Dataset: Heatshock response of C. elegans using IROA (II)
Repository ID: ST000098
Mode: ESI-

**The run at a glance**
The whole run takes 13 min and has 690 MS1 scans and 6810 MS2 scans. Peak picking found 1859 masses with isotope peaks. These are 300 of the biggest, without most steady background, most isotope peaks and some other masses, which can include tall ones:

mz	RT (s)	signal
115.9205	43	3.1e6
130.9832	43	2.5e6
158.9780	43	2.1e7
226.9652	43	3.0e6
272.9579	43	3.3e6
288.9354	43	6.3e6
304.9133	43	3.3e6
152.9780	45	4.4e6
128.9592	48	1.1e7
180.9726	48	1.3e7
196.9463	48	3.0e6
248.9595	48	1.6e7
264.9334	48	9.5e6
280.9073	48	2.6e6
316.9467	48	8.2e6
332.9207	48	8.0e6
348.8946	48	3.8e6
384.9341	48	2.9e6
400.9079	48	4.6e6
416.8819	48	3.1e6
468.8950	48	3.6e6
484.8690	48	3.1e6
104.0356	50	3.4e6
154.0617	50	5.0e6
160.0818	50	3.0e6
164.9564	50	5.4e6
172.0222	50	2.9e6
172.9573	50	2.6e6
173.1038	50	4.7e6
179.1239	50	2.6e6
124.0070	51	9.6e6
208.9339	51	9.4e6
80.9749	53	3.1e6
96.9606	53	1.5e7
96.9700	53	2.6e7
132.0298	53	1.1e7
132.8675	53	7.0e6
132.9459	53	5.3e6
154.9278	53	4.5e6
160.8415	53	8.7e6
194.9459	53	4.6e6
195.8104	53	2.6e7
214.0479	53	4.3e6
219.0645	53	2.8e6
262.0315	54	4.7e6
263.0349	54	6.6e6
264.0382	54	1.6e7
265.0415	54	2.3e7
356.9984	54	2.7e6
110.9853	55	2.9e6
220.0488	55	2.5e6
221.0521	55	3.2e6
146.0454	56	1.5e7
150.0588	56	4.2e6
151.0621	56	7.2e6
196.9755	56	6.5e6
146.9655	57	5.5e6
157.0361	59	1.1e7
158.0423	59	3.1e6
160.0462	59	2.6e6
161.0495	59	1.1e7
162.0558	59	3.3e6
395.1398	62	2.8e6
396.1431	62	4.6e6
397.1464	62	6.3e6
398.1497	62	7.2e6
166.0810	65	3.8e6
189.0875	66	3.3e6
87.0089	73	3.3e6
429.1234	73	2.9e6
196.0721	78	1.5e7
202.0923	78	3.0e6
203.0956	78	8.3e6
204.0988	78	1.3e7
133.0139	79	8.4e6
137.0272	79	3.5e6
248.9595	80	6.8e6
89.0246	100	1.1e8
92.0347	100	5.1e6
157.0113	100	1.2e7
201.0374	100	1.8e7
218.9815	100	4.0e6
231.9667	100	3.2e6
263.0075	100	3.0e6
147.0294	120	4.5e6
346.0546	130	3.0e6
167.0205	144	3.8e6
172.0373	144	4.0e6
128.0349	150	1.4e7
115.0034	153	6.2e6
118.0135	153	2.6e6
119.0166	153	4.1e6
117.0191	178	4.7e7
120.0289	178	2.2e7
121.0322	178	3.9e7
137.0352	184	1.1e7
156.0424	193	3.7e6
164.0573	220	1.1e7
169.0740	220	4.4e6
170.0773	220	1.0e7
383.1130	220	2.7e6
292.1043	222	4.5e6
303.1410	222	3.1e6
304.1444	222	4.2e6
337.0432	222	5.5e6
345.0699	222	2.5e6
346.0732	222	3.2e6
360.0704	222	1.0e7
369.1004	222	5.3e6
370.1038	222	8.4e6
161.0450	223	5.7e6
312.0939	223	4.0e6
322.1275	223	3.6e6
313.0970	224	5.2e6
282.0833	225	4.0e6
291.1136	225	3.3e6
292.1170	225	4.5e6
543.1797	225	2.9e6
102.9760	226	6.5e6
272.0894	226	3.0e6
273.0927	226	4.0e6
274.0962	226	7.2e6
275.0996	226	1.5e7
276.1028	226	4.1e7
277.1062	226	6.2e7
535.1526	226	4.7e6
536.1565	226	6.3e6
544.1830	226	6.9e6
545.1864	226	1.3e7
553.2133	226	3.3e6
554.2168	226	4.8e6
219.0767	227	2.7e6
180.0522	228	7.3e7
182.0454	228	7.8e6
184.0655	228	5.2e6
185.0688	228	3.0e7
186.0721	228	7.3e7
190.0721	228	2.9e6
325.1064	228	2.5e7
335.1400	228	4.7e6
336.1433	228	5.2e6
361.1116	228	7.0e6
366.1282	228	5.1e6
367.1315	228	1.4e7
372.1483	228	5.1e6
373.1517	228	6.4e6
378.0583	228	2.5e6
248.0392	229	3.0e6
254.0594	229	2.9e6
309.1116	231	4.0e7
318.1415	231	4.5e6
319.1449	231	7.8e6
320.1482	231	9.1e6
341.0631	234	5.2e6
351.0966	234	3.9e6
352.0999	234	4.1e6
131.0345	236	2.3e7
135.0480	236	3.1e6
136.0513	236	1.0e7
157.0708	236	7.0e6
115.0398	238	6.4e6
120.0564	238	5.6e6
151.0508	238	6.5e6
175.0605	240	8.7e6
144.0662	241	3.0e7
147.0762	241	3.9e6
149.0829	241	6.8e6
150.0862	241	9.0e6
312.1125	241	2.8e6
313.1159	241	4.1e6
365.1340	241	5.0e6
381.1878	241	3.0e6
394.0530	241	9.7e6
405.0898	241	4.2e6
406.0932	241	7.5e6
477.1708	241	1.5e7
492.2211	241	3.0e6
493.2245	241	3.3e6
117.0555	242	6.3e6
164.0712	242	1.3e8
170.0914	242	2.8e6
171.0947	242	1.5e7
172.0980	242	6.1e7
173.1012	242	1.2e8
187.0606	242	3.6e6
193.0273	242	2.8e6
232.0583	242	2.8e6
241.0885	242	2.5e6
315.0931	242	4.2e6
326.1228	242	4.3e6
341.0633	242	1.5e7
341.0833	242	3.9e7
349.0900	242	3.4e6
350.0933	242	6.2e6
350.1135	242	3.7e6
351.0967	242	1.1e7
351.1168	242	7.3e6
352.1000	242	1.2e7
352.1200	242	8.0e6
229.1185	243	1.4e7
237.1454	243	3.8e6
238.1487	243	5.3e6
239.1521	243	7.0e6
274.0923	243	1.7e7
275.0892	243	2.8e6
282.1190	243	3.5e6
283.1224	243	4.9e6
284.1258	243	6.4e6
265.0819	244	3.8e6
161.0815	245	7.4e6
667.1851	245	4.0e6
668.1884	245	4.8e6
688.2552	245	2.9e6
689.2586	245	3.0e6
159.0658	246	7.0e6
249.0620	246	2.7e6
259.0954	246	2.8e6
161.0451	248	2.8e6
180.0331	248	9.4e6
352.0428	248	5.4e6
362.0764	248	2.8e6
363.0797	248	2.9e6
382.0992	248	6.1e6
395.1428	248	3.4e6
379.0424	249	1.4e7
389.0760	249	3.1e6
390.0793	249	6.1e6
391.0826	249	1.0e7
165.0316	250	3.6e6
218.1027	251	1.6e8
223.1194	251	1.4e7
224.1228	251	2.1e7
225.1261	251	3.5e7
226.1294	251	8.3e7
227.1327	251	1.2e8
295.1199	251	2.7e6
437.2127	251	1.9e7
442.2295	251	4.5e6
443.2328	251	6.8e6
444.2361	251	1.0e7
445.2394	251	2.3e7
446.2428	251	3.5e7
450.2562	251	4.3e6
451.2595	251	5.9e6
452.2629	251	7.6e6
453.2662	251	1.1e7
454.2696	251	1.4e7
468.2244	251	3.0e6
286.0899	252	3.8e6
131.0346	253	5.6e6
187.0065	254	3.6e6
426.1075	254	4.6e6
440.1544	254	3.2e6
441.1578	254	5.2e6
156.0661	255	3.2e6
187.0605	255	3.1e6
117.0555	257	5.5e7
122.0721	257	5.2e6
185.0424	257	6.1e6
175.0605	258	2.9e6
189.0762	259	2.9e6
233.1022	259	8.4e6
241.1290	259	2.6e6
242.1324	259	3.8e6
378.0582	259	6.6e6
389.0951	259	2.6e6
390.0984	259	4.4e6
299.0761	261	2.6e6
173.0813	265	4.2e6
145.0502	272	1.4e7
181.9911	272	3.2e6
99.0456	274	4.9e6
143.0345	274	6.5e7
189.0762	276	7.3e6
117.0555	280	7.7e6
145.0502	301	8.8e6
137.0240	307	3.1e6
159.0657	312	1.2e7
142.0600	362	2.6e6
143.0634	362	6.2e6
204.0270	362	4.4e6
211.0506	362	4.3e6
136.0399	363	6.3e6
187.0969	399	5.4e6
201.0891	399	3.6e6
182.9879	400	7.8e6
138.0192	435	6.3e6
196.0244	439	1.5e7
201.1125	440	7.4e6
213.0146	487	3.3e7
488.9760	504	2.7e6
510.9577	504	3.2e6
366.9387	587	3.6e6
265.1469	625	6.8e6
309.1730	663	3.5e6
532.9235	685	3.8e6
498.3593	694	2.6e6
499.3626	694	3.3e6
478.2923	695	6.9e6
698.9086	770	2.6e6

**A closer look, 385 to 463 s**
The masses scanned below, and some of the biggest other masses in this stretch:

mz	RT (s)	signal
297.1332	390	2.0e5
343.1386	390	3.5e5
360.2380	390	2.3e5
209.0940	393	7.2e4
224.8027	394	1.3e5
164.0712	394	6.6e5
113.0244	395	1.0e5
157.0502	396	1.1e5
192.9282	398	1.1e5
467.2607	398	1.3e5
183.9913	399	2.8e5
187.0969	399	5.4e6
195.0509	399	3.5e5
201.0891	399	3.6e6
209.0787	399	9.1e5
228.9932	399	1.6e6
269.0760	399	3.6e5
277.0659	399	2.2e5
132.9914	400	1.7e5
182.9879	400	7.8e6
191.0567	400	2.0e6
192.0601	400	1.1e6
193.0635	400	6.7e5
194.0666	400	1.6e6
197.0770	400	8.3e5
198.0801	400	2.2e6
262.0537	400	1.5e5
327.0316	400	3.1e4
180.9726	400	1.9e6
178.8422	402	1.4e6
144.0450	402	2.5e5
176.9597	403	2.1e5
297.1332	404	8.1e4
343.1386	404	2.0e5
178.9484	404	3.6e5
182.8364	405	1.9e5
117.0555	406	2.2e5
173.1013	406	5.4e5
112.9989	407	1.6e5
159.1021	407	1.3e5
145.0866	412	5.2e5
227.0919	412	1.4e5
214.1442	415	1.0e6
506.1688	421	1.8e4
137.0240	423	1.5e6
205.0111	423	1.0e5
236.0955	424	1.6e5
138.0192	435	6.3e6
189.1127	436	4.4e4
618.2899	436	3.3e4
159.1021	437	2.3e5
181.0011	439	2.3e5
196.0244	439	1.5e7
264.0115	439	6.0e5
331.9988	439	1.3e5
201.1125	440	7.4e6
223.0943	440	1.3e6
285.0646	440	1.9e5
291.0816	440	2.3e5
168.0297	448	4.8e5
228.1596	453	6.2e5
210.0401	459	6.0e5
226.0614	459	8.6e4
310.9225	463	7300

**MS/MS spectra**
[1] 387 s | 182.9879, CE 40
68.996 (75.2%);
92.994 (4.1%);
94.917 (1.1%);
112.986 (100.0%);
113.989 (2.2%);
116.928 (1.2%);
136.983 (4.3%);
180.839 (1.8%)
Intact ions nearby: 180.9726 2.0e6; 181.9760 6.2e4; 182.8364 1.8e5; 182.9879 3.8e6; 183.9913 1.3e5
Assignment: The ion is C3HF6O2-. (p = 0.92).
Assigned peaks: m/z 112.986 C2F3O2- (CHF3 lost); m/z 68.996 CF3-

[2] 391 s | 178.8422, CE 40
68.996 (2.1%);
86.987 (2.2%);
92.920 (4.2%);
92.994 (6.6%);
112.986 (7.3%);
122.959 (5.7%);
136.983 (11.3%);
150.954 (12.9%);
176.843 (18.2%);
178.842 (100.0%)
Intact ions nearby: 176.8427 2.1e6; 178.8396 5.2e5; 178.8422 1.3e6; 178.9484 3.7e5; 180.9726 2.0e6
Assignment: Likely inorganic or metal-containing ion. (p = 0.80)

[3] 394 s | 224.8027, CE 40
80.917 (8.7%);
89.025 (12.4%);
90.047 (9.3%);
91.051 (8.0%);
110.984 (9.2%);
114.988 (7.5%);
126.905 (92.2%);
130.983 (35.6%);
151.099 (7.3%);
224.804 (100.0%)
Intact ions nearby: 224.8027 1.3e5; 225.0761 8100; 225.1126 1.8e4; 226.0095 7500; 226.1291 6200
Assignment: Likely inorganic or metal-containing ion. (p = 0.80)

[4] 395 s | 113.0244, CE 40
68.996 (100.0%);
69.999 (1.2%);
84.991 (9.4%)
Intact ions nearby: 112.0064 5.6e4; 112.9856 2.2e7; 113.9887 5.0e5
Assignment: Best ion formula, uncertain: C5H5O3-. Some main peaks are unassigned, so the spectrum may be mixed. The spectrum may be mixed.

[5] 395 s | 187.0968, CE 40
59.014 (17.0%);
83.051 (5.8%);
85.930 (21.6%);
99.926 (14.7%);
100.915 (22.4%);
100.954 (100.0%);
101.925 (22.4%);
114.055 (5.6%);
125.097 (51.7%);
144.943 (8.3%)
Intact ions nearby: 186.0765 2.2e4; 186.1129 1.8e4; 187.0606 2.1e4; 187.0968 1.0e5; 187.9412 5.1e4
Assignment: The ion is C9H15O4-. Some main peaks are unassigned, so the spectrum may be mixed.

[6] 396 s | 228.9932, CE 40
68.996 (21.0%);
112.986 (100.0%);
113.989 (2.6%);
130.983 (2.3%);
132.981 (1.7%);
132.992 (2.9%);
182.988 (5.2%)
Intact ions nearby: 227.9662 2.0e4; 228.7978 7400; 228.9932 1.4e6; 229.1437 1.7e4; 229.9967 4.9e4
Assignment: The ion is C4H3F6O4-. (p = 0.99).
Assigned peaks: m/z 182.988 C3HF6O2- (CH2O2 lost); m/z 112.986 C2F3O2-; m/z 68.996 CF3-

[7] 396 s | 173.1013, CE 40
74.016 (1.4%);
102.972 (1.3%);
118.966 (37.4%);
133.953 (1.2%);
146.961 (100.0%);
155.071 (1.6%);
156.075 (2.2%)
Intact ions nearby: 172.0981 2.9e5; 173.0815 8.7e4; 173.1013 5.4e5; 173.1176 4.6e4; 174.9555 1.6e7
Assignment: Likely inorganic or metal-containing ion. (p = 0.80)

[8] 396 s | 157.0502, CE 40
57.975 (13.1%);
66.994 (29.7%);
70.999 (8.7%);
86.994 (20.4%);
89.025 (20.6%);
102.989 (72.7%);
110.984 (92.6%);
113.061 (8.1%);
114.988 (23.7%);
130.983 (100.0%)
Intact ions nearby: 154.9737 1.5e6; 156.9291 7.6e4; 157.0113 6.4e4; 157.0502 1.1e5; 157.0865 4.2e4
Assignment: Best ion formula, uncertain: C7H9O4-. Some main peaks are unassigned, so the spectrum may be mixed. The spectrum may be mixed.

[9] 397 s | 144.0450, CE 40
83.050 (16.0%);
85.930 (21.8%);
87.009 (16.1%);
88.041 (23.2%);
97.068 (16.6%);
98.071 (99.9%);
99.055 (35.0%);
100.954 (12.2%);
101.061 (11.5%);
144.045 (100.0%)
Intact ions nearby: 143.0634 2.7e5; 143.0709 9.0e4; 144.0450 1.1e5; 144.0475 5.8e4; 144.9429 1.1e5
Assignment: No annotation. The spectrum may be mixed.

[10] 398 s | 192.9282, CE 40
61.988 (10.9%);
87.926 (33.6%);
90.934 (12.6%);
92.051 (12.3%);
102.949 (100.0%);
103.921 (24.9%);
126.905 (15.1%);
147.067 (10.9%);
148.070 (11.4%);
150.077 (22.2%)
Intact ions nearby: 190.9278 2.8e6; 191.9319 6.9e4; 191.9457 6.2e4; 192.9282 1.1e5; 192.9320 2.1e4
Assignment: Likely inorganic or metal-containing ion. (p = 0.80)

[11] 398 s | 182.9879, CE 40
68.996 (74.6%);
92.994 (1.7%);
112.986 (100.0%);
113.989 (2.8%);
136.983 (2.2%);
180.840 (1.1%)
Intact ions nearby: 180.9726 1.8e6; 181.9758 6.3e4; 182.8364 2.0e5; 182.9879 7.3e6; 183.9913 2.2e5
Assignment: The ion is C3HF6O2-. (p = 0.99). Class: Organooxygen compounds.
Assigned peaks: m/z 112.986 C2F3O2- (CHF3 lost); m/z 68.996 CF3-

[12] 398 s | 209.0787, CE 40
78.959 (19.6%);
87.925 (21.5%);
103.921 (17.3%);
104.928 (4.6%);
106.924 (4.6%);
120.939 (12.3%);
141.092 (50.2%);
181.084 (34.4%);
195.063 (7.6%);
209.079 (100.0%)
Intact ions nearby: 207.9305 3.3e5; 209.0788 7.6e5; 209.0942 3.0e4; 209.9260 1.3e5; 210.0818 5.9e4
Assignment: The ion is C9H14NaO4-. This ion alone may not settle the call. (p = 0.98).
Assigned peaks: m/z 209.079 C9H14NaO4- precursor; m/z 195.063 C8H12NaO4- (CH2 lost); m/z 181.084 C8H14NaO3- (CO lost); m/z 141.092 C8H13O2- (CHNaO2 lost)

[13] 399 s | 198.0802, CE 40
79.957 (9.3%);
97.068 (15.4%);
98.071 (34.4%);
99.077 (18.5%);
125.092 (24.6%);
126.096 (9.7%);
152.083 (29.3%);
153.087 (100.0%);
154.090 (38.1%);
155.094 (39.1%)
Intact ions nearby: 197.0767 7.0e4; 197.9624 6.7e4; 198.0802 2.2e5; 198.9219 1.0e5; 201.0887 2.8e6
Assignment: No annotation.

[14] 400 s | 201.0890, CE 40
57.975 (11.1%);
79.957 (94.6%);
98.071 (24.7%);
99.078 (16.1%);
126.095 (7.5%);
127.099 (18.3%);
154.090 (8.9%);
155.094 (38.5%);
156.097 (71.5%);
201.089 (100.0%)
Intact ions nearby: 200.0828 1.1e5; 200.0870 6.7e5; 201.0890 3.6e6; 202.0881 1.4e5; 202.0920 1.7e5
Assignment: No annotation.

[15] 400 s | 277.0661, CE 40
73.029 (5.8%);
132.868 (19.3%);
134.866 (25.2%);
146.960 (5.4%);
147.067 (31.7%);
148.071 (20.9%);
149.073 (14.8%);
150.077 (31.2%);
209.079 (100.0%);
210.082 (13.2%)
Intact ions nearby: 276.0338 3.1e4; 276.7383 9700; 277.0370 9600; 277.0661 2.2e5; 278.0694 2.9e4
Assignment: Unassigned.

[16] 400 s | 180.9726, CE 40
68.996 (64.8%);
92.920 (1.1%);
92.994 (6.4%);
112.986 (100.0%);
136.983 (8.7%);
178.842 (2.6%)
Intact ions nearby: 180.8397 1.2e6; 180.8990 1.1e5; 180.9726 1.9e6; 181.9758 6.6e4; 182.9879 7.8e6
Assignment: Likely inorganic or metal-containing ion. (p = 0.80)

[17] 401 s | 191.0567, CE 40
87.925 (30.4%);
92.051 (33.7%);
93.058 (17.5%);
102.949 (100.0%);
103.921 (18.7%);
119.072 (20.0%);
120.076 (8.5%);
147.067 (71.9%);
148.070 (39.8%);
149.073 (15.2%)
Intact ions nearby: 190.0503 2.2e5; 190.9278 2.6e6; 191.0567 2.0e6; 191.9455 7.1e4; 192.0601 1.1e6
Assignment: Mass differences fit CO2 to 147.067. The spectrum may be mixed.

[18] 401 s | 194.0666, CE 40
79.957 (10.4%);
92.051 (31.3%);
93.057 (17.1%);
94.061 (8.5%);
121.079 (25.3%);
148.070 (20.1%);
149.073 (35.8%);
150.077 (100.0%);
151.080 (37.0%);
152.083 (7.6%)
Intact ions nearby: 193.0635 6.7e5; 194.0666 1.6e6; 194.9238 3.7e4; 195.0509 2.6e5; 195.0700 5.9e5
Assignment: Mass differences fit CO2 to 150.077.

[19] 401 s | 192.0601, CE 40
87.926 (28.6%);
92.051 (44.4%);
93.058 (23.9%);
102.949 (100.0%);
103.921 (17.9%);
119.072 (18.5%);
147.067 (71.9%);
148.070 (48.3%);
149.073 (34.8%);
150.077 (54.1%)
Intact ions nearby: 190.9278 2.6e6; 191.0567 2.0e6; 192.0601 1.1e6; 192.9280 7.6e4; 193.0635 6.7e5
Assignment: Mass differences fit CO2 to 148.070.

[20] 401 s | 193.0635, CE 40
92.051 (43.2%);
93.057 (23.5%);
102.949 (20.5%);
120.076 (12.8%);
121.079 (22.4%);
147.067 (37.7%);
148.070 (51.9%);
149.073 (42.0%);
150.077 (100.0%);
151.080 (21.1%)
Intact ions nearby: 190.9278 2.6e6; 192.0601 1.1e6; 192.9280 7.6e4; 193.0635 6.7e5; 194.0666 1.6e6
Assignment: Mass differences fit CO2 to 149.073.

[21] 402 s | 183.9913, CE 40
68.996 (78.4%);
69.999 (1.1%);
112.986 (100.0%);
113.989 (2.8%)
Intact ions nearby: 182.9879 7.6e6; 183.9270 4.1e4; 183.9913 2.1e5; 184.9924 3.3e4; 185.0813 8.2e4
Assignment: [M-H]- of C3H2F6O2, probably 1,1,1,3,3,3-hexafluoropropane-2,2-diol, OC(O)(C(F)(F)F)C(F)(F)F. What was isolated is the M+1 isotope of that ion. (p = 0.75)

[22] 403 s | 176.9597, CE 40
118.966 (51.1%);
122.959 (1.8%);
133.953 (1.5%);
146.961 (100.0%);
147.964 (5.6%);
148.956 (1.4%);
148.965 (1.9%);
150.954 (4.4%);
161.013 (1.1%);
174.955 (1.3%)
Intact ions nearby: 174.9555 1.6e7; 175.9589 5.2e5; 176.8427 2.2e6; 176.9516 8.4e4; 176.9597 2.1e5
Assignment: Likely inorganic or metal-containing ion. (p = 0.80) The spectrum may be mixed.

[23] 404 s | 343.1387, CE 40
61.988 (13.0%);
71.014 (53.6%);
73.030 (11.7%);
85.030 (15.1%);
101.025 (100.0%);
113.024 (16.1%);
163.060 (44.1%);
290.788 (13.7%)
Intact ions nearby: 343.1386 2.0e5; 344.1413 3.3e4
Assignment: The ion is C16H23O8-. (p = 1.00).
Assigned peaks: m/z 163.060 C6H11O5-; m/z 113.024 C5H5O3-; m/z 101.025 C4H5O3-; m/z 85.030 C4H5O2-; m/z 73.030 C3H5O2-; m/z 71.014 C3H3O2-

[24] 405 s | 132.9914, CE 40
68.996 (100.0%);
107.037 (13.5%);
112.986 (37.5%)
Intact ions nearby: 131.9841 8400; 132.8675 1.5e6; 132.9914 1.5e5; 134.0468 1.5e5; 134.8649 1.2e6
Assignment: Best ion formula, uncertain: C2HF4O2-. (p = 0.57) The spectrum may be mixed.
Chance of each structure for C2H2F4O2 [M-H]-: 1,2,2,2-tetrafluoroethane-1,1-diol, OC(O)(F)C(F)(F)F, p=15%; 1,1,2,2-tetrafluoro-1-hydroperoxyethane, OOC(F)(F)C(F)F, p=5%; 1,1,1,2-tetrafluoro-2-hydroperoxyethane, OOC(F)C(F)(F)F, p=4%; 1,1,2,2-tetrafluoroethane-1,2-diol, OC(F)(F)C(O)(F)F (in silico), p=3%; something else, p=73%
Assigned peaks: m/z 112.986 C2F3O2- (HF lost); m/z 68.996 CF3- (CHFO2 lost)

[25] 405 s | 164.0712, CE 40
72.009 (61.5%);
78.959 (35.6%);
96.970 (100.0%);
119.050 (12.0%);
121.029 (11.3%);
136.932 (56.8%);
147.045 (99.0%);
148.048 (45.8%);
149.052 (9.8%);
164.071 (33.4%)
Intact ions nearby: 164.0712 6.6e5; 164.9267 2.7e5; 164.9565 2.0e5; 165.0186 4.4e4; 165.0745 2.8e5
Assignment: Mass differences fit NH3 to 147.045, CH3NO to 119.050.

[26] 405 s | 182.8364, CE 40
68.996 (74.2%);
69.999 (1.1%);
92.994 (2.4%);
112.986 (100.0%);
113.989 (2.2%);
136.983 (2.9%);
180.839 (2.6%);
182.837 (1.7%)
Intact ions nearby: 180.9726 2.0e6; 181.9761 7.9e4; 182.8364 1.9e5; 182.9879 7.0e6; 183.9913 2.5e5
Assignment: Likely inorganic or metal-containing ion. (p = 0.80) The spectrum may be mixed.

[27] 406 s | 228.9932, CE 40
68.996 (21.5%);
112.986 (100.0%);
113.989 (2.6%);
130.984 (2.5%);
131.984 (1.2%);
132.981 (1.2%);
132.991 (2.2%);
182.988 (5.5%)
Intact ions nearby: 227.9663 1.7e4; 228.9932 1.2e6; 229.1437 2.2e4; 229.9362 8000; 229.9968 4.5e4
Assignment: The ion is C4H3F6O4-. (p = 0.99). Class: Organooxygen compounds.
Assigned peaks: m/z 182.988 C3HF6O2- (CH2O2 lost); m/z 112.986 C2F3O2-; m/z 68.996 CF3-

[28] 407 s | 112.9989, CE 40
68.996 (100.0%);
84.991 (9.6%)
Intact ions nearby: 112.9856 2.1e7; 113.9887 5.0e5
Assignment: C3HN2O3-; most likely C3H2N2O3 as [M-H]-. No structure assigned. Some main peaks are unassigned, so the spectrum may be mixed. The spectrum may be mixed.

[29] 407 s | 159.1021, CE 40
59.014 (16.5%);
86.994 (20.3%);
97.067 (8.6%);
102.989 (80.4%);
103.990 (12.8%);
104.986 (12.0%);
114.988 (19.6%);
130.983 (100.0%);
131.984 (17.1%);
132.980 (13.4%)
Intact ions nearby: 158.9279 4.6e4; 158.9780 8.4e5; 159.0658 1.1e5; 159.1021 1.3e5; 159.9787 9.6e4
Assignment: Best ion formula, uncertain: C8H15O3-. Some main peaks are unassigned, so the spectrum may be mixed. The spectrum may be mixed.

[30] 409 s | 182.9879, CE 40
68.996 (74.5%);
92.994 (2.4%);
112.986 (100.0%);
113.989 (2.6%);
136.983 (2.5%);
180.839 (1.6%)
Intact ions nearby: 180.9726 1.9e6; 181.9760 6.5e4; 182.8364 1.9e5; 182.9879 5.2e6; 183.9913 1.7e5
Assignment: The ion is C3HF6O2-. (p = 0.99).
Assigned peaks: m/z 112.986 C2F3O2- (CHF3 lost); m/z 68.996 CF3-

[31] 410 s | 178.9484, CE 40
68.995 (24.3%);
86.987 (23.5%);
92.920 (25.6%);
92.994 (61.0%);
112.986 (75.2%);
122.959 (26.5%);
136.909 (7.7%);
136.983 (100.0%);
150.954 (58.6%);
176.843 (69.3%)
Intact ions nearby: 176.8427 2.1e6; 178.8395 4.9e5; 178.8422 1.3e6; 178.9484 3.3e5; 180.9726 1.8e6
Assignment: Likely inorganic or metal-containing ion. (p = 0.80) The spectrum may be mixed.

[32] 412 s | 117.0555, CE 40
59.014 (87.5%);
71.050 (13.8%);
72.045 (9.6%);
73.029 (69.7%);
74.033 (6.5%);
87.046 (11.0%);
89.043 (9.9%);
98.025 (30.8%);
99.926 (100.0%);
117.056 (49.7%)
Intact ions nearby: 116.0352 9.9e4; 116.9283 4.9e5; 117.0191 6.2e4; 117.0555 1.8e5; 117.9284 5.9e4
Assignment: The ion is C5H9O3-. (p = 0.97) The spectrum may be mixed.
Assigned peaks: m/z 117.056 C5H9O3- precursor; m/z 87.046 C4H7O2- (CH2O lost); m/z 73.029 C3H5O2- (C2H4O lost); m/z 71.050 C4H7O- (CH2O2 lost); m/z 59.014 C2H3O2- (C3H6O lost)

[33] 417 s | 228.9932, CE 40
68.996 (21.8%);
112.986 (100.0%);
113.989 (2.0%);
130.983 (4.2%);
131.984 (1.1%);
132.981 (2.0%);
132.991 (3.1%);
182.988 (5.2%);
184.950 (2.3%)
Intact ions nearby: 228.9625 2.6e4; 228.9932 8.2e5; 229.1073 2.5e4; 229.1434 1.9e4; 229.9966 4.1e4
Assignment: The ion is C4H3F6O4-. (p = 0.95).
Assigned peaks: m/z 182.988 C3HF6O2- (CH2O2 lost); m/z 112.986 C2F3O2-; m/z 68.996 CF3-

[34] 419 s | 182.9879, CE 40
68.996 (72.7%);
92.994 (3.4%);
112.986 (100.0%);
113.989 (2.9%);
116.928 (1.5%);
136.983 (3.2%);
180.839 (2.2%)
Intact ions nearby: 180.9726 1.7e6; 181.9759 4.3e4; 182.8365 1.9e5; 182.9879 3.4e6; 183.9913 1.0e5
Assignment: The ion is C3HF6O2-. (p = 0.99). Class: Organooxygen compounds.
Assigned peaks: m/z 112.986 C2F3O2- (CHF3 lost); m/z 68.996 CF3-

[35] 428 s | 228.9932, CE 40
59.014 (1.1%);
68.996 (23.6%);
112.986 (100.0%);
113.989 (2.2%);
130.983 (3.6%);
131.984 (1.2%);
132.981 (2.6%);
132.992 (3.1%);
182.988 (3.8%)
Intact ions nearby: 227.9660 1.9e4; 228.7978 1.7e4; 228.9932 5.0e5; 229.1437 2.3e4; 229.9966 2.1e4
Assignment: The ion is C4H3F6O4-. (p = 0.95).
Assigned peaks: m/z 112.986 C2F3O2-; m/z 68.996 CF3-

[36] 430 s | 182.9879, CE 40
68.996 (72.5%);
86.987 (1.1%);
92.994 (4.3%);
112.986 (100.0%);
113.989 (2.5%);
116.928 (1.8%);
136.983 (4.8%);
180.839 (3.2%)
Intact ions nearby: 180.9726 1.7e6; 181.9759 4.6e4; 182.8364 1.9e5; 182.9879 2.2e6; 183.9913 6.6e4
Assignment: The ion is C3HF6O2-. (p = 0.92). Class: Organooxygen compounds.
Assigned peaks: m/z 112.986 C2F3O2- (CHF3 lost); m/z 68.996 CF3-

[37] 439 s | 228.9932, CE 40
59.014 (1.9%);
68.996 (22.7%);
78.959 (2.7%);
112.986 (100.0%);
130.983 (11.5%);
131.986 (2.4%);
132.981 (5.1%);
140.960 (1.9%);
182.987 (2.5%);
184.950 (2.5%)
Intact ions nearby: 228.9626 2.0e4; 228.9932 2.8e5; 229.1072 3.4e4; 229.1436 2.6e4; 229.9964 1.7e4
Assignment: The ion is C4H3F6O4-. (p = 0.91). Class: Organooxygen compounds. This ion alone may not settle the call.
Assigned peaks: m/z 112.986 C2F3O2-; m/z 68.996 CF3-

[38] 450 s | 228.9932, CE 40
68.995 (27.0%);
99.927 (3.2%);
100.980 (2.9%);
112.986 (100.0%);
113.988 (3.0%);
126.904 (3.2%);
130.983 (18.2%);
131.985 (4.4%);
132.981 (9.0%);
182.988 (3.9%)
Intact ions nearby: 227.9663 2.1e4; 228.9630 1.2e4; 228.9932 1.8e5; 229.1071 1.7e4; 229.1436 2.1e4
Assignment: The ion is C4H3F6O4-. (p = 0.91). Class: Organooxygen compounds. This ion alone may not settle the call.
Assigned peaks: m/z 112.986 C2F3O2-; m/z 68.995 CF3-

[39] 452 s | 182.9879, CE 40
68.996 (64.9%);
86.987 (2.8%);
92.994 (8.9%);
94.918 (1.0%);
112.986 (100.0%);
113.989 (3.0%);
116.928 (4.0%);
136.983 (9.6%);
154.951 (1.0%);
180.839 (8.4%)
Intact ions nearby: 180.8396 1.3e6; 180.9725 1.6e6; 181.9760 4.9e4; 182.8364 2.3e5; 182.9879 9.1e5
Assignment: The ion is C3HF6O2-. (p = 0.92). Class: Organooxygen compounds.
Assigned peaks: m/z 112.986 C2F3O2- (CHF3 lost); m/z 68.996 CF3-

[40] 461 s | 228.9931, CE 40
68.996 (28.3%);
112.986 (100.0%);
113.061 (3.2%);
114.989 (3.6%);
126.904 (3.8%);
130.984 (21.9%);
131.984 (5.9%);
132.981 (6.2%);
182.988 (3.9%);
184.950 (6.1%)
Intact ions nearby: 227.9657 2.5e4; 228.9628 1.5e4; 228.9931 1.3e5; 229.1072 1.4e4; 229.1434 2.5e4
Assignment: The ion is C4H3F6O4-. This ion alone may not settle the call. (p = 0.96).
Assigned peaks: m/z 112.986 C2F3O2-; m/z 68.996 CF3-

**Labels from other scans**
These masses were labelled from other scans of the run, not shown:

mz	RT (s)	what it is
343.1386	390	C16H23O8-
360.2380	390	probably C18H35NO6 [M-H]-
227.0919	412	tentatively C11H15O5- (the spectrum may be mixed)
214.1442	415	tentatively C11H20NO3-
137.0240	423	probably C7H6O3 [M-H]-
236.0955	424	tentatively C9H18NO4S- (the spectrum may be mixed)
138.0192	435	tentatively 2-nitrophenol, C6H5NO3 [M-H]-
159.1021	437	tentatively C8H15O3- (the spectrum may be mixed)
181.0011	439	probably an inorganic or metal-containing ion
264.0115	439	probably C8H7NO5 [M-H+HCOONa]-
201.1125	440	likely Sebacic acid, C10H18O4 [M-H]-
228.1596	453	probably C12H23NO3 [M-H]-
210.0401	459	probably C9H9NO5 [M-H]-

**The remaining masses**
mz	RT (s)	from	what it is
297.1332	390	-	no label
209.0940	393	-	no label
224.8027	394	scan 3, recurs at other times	probably an inorganic or metal-containing ion (perhaps background, or a peak's tail)
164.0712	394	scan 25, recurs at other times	no label (perhaps background, or a peak's tail)
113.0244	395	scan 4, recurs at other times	tentatively C5H5O3- (the spectrum may be mixed) (perhaps background, or a peak's tail)
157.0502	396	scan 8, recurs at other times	tentatively C7H9O4- (the spectrum may be mixed) (perhaps background, or a peak's tail)
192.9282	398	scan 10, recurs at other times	probably an inorganic or metal-containing ion (perhaps background, or a peak's tail)
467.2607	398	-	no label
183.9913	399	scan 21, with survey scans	probably an isotope peak of 182.9879
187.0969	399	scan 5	probably C9H15O4- (the spectrum may be mixed)
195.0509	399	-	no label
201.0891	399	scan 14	no label
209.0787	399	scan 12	probably C9H14NaO4-
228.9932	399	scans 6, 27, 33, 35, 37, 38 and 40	C4H3F6O4-
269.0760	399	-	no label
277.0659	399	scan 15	no label
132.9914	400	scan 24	tentatively C2HF4O2- (the spectrum may be mixed)
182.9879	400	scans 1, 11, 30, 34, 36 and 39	C3HF6O2-
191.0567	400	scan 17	no label
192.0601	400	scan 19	no label
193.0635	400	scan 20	no label
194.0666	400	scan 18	no label
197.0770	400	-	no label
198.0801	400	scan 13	no label
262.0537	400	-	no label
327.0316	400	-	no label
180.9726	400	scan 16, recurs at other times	probably an inorganic or metal-containing ion (perhaps background, or a peak's tail)
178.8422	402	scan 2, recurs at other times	probably an inorganic or metal-containing ion (perhaps background, or a peak's tail)
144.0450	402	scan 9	no label
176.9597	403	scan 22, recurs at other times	probably an inorganic or metal-containing ion (perhaps background, or a peak's tail)
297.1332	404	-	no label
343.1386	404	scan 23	C16H23O8-
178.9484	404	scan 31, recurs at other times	probably an inorganic or metal-containing ion (perhaps background, or a peak's tail)
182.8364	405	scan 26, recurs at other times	probably an inorganic or metal-containing ion (perhaps background, or a peak's tail)
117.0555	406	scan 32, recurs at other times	C5H9O3- (the spectrum may be mixed) (perhaps background, or a peak's tail)
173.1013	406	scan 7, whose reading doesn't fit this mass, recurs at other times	no label (perhaps background, or a peak's tail)
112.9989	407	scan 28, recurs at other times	probably C3H2N2O3 [M-H]- (the spectrum may be mixed) (perhaps background, or a peak's tail)
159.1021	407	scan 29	tentatively C8H15O3- (the spectrum may be mixed)
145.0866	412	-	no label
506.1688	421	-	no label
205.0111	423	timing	probably [M-H+HCOONa]- of the molecule that gives 137.0240 (C7H6O3)
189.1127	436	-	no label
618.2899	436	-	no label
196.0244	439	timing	probably [M-H]- of the molecule that gives 264.0115 (C8H7NO5)
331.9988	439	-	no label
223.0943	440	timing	probably [M+Na-2H]- of the molecule that gives 201.1125 (likely Sebacic acid)
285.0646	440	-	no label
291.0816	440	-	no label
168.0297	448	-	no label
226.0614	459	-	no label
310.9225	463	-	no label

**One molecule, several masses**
- At 423 s, 2 masses probably come from one molecule, C7H6O3: 137.0240 [M-H]- and 205.0111 [M-H+HCOONa]-.
- At 439 s, 2 masses probably come from one molecule, C8H7NO5: 264.0115 [M-H+HCOONa]- and 196.0244 [M-H]-.
- At 440 s, 2 masses probably come from one molecule, likely Sebacic acid (C10H18O4): 201.1125 [M-H]- and 223.0943 [M+Na-2H]-.